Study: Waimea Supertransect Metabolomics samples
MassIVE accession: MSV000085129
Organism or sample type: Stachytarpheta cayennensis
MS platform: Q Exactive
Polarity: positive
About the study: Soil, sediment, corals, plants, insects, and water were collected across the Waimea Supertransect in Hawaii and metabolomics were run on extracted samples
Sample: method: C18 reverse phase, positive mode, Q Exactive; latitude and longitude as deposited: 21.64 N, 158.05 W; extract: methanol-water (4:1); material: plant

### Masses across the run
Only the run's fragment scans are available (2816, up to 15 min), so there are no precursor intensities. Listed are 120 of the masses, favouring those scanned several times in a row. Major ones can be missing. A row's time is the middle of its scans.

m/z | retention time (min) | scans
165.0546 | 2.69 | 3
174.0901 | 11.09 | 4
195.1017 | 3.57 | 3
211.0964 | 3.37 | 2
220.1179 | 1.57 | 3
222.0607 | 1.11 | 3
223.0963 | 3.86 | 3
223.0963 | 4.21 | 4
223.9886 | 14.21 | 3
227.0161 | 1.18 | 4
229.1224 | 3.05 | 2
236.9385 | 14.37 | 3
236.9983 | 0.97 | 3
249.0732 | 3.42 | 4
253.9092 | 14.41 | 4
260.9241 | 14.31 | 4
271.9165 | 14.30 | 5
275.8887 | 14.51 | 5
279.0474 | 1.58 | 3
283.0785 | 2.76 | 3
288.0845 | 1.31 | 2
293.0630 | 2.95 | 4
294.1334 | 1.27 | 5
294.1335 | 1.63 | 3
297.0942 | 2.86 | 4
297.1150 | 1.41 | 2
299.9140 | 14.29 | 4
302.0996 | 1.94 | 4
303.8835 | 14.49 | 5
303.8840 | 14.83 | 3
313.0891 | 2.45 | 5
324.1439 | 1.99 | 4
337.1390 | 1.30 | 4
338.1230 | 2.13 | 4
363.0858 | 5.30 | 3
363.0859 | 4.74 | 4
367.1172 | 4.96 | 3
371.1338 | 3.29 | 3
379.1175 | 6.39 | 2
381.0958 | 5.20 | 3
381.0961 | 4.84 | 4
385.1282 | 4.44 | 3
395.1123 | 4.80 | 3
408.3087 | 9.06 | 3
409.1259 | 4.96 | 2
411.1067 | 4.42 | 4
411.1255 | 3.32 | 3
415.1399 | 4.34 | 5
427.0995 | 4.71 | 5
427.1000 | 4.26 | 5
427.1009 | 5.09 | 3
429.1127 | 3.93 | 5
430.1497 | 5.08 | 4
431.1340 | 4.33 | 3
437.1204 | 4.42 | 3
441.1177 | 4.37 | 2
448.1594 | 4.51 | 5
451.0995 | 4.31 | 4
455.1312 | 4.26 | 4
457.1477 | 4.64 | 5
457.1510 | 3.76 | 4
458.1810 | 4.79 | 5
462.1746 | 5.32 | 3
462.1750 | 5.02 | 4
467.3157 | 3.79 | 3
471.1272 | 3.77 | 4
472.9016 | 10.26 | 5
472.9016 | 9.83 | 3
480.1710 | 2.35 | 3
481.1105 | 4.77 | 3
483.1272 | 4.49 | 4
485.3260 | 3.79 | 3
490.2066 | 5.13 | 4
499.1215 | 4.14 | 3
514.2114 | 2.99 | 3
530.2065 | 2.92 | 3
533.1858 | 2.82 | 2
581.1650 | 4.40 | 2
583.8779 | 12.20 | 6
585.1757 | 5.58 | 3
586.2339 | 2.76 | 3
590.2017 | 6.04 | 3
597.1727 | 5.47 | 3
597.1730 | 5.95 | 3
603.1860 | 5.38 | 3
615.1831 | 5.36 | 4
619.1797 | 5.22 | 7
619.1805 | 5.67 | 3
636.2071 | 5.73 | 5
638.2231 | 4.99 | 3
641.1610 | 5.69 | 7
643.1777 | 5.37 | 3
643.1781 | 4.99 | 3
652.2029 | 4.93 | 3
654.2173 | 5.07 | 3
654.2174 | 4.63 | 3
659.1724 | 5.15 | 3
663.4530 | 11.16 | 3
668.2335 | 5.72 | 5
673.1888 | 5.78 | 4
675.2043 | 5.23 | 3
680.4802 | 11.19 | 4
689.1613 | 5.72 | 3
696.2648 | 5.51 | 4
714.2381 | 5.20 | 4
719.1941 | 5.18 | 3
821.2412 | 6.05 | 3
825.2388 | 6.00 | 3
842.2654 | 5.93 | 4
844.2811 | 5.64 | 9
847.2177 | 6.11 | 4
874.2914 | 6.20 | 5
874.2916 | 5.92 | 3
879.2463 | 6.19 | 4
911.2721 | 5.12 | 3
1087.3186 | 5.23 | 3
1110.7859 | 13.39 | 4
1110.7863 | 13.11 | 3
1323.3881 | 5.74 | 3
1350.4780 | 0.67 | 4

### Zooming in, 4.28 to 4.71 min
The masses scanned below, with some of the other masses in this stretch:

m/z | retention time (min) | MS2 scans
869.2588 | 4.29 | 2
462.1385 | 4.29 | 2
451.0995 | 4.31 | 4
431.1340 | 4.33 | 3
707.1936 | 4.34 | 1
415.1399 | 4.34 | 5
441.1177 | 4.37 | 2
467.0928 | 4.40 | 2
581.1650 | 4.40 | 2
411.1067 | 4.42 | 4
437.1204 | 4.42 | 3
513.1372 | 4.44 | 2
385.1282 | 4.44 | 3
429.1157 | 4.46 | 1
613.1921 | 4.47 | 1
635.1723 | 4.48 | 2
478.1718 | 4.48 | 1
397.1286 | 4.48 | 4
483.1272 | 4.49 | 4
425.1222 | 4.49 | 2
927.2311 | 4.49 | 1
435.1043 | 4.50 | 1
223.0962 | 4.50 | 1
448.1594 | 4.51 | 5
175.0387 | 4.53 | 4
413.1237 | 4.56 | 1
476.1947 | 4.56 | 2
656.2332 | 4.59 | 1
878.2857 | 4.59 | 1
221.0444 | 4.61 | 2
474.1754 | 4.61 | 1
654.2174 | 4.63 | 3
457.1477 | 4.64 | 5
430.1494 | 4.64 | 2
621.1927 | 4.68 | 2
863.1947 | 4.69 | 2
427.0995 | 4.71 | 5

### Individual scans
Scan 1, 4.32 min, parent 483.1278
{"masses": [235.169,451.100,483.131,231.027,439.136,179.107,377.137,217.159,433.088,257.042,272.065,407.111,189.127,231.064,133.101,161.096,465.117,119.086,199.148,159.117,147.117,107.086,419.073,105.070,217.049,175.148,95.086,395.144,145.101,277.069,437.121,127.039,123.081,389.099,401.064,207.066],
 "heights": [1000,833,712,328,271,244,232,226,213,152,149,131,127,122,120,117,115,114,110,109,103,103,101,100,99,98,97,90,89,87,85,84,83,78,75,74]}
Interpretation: Small ions: 161.096 C11H13O+, 159.117 C12H15+, 147.117 C11H15+, 145.101 C11H13+, 127.039 C6H7O3+, 123.081 C8H11O+, 119.086 C9H11+, 107.086 C8H11+, 105.070 C8H9+, 95.086 C7H11+.

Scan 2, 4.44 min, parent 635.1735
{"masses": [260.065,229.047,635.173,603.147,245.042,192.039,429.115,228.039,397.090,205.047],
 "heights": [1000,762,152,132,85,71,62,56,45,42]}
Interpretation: Tentative composition C31H32NaO13+.
Annotated peaks:
205.047 C9H10NaO4+
229.047 C11H10NaO4+
245.042 C11H10NaO5+
260.065 C12H13NaO5+•
397.090 C19H18NaO8+
603.147 C30H28NaO12+ (CH4O lost)
635.173 C31H32NaO13+ (precursor)

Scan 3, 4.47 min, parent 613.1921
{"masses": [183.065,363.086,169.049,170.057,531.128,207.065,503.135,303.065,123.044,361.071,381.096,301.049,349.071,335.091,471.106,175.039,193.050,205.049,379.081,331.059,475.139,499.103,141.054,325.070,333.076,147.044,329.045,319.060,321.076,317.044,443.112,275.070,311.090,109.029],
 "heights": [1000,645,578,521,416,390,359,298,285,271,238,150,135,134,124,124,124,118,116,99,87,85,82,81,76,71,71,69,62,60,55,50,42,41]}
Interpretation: Likely formula C31H32O13 ([M+H]+, ion C31H33O13+).
Annotated peaks:
109.029 C6H5O2+
123.044 C7H7O2+
141.054 C7H9O3+
147.044 C9H7O2+
169.049 C8H9O4+
170.057 C8H10O4+•
175.039 C10H7O3+
183.065 C9H11O4+
193.050 C10H9O4+
205.049 C11H9O4+
207.065 C11H11O4+
275.070 C18H11O3+
321.076 C19H13O5+
333.076 C20H13O5+
349.071 C20H13O6+
361.071 C21H13O6+
379.081 C21H15O7+
475.139 C27H23O8+
499.103 C28H19O9+
503.135 C28H23O9+

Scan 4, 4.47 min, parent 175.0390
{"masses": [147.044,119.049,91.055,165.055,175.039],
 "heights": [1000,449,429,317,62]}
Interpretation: The ion is C10H7O3+.
Annotated peaks:
91.055 C7H7+ (C3O3 lost)
119.049 C8H7O+ (C2O2 lost)
147.044 C9H7O2+ (CO lost)
175.039 C10H7O3+ (precursor)

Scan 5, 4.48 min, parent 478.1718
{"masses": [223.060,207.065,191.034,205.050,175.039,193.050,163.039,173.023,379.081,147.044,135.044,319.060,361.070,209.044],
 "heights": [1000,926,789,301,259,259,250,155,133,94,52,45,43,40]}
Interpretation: Likely formula C23H24O10 ([M+NH4]+, ion C23H28NO10+).
Annotated peaks:
135.044 C8H7O2+
147.044 C9H7O2+
163.039 C9H7O3+
175.039 C10H7O3+
191.034 C10H7O4+
193.050 C10H9O4+
205.050 C11H9O4+
207.065 C11H11O4+
209.044 C10H9O5+
223.060 C11H11O5+
379.081 C21H15O7+

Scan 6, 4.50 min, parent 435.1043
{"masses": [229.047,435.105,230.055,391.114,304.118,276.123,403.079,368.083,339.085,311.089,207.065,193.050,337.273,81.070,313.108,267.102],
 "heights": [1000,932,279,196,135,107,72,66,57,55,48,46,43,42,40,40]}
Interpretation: Tentative composition C22H20NaO8+. This scan alone may not settle the call.
Annotated peaks:
81.070 C6H9+
193.050 C10H9O4+
229.047 C11H10NaO4+
230.055 C11H11NaO4+•
267.102 C17H15O3+
311.089 C16H16NaO5+
313.108 C18H17O5+
339.085 C17H16NaO6+ (C5H4O2 lost)
403.079 C21H16NaO7+ (CH4O lost)
435.105 C22H20NaO8+ (precursor)

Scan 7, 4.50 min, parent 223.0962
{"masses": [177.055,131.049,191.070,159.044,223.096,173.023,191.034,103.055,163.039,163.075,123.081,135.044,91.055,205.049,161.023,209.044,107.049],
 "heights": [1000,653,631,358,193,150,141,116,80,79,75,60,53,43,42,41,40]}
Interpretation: Likely formula C12H14O4 ([M+H]+, ion C12H15O4+).
Structure candidates for C12H14O4 [M+H]+, most likely first:
dimethyl 2-benzylpropanedioate, COC(=O)C(Cc1ccccc1)C(=O)OC: 0.06
dimethyl 3,3a,6,6a-tetrahydropentalene-1,4-dicarboxylate, COC(=O)C1=CCC2C(C(=O)OC)=CCC12: 0.04
something else: 0.90
Annotated peaks:
91.055 C7H7+
103.055 C8H7+
107.049 C7H7O+
123.081 C8H11O+
131.049 C9H7O+ (C3H8O3 lost)
135.044 C8H7O2+ (C4H8O2 lost)
159.044 C10H7O2+
161.023 C9H5O3+
163.039 C9H7O3+ (C3H8O lost)
163.075 C10H11O2+ (C2H4O2 lost)
177.055 C10H9O3+ (C2H6O lost)
191.070 C11H11O3+ (CH4O lost)
223.096 C12H15O4+ (precursor)

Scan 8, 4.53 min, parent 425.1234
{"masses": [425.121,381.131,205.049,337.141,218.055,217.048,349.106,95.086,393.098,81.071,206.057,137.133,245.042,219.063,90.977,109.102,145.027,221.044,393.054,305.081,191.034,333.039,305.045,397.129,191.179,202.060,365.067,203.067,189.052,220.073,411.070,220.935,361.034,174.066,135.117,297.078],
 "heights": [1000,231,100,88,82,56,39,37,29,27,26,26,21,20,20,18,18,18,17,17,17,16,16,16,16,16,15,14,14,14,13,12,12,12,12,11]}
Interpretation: Mass differences fit CH4O to 393.098. Small ions: 137.133 C10H17+, 109.102 C8H13+, 95.086 C7H11+, 81.071 C6H9+.

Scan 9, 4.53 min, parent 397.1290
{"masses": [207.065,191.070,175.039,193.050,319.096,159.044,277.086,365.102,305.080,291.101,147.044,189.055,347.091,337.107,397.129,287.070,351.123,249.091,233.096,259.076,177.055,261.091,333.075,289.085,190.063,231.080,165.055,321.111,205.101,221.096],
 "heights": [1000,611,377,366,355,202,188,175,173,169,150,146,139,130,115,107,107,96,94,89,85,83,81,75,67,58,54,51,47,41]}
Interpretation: The ion is C22H21O7+.
Structure candidates for C22H20O7 [M+H]+, most likely first:
Preussomerin YT2, COC1CCC23Oc4cccc5c4C(Oc4ccc(O)c1c42)(O3)C(OC)CC5=O: 0.13
COC(=O)C1=COC2OC3C(=Cc4ccc(C)c(OC)c4)C(=O)OC34C=CC1C24: 0.03
something else: 0.84
Annotated peaks:
147.044 C9H7O2+
159.044 C10H7O2+
165.055 C9H9O3+
175.039 C10H7O3+
177.055 C10H9O3+
189.055 C11H9O3+
191.070 C11H11O3+
193.050 C10H9O4+
205.101 C16H13+
207.065 C11H11O4+
221.096 C16H13O+
233.096 C17H13O+
249.091 C17H13O2+
259.076 C18H11O2+
261.091 C18H13O2+
351.123 C21H19O5+ (CH2O2 lost)
365.102 C21H17O6+ (CH4O lost)
397.129 C22H21O7+ (precursor)

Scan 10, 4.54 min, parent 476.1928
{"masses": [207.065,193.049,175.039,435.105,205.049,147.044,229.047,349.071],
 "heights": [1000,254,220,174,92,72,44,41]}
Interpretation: No annotation.

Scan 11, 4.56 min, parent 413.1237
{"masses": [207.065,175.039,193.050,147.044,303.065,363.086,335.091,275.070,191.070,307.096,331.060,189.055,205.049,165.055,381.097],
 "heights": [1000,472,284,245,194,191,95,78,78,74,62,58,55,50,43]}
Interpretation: The ion is C22H21O8+.
Annotated peaks:
147.044 C9H7O2+
165.055 C9H9O3+
175.039 C10H7O3+
189.055 C11H9O3+
191.070 C11H11O3+
193.050 C10H9O4+
205.049 C11H9O4+
207.065 C11H11O4+
331.060 C20H11O5+
363.086 C21H15O6+
381.097 C21H17O7+ (CH4O lost)

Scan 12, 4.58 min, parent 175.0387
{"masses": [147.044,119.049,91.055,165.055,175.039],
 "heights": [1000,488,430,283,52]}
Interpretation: The ion is C10H7O3+.
Annotated peaks:
91.055 C7H7+ (C3O3 lost)
119.049 C8H7O+ (C2O2 lost)
147.044 C9H7O2+ (CO lost)
175.039 C10H7O3+ (precursor)

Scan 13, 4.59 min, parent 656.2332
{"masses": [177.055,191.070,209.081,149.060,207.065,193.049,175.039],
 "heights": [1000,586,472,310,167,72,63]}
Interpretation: Likely formula C33H34O13 ([M+NH4]+, ion C33H38NO13+).
Annotated peaks:
149.060 C9H9O2+
175.039 C10H7O3+
177.055 C10H9O3+
191.070 C11H11O3+
193.049 C10H9O4+
207.065 C11H11O4+
209.081 C11H13O4+

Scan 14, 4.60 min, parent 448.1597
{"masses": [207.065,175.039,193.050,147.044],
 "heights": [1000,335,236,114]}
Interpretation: Tentative composition C22H26NO9+.
Annotated peaks:
147.044 C9H7O2+
175.039 C10H7O3+
193.050 C10H9O4+
207.065 C11H11O4+

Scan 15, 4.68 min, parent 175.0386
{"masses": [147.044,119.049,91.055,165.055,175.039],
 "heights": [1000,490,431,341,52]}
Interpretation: The ion is C10H7O3+.
Annotated peaks:
91.055 C7H7+ (C3O3 lost)
119.049 C8H7O+ (C2O2 lost)
147.044 C9H7O2+ (CO lost)
175.039 C10H7O3+ (precursor)

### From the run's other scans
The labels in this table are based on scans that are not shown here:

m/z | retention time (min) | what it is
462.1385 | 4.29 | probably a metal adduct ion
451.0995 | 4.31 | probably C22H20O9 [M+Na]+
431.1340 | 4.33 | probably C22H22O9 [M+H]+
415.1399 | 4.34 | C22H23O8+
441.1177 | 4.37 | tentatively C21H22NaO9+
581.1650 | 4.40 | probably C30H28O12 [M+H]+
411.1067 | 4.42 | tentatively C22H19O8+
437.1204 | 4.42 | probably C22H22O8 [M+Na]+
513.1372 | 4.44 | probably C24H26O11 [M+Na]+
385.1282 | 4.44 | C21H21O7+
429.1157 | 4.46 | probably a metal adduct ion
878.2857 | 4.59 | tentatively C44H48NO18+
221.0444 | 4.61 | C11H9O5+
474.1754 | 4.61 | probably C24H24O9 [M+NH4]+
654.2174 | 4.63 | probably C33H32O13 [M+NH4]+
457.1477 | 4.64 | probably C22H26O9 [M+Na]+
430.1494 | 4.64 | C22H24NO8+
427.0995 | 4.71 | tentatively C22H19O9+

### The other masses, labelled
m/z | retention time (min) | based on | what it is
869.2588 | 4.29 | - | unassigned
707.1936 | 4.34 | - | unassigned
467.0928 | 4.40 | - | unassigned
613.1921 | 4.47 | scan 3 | probably C31H32O13 [M+H]+
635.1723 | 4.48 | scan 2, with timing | probably [M+Na]+ of the molecule that gives 613.1921 (C31H32O13)
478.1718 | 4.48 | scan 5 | probably C23H24O10 [M+NH4]+
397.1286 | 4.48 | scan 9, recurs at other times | C22H21O7+ (perhaps background, or a peak's tail)
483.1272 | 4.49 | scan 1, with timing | probably [M+Na]+ of the molecule that gives 478.1718 (C23H24O10)
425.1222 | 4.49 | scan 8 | unassigned
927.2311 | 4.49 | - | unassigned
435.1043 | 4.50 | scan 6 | tentatively C22H20NaO8+
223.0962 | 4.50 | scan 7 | probably C12H14O4 [M+H]+
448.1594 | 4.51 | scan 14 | tentatively C22H26NO9+
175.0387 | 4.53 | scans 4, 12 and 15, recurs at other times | C10H7O3+ (perhaps background, or a peak's tail)
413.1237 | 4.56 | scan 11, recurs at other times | C22H21O8+ (perhaps background, or a peak's tail)
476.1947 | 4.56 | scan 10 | unassigned
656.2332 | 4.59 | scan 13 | probably C33H34O13 [M+NH4]+
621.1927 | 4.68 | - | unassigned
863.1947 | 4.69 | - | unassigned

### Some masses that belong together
- At 4.47 min, 2 masses probably come from one molecule, C31H32O13: 613.1921 [M+H]+ and 635.1723 [M+Na]+.
- At 4.48 min, 2 masses probably come from one molecule, C23H24O10: 478.1718 [M+NH4]+ and 483.1272 [M+Na]+.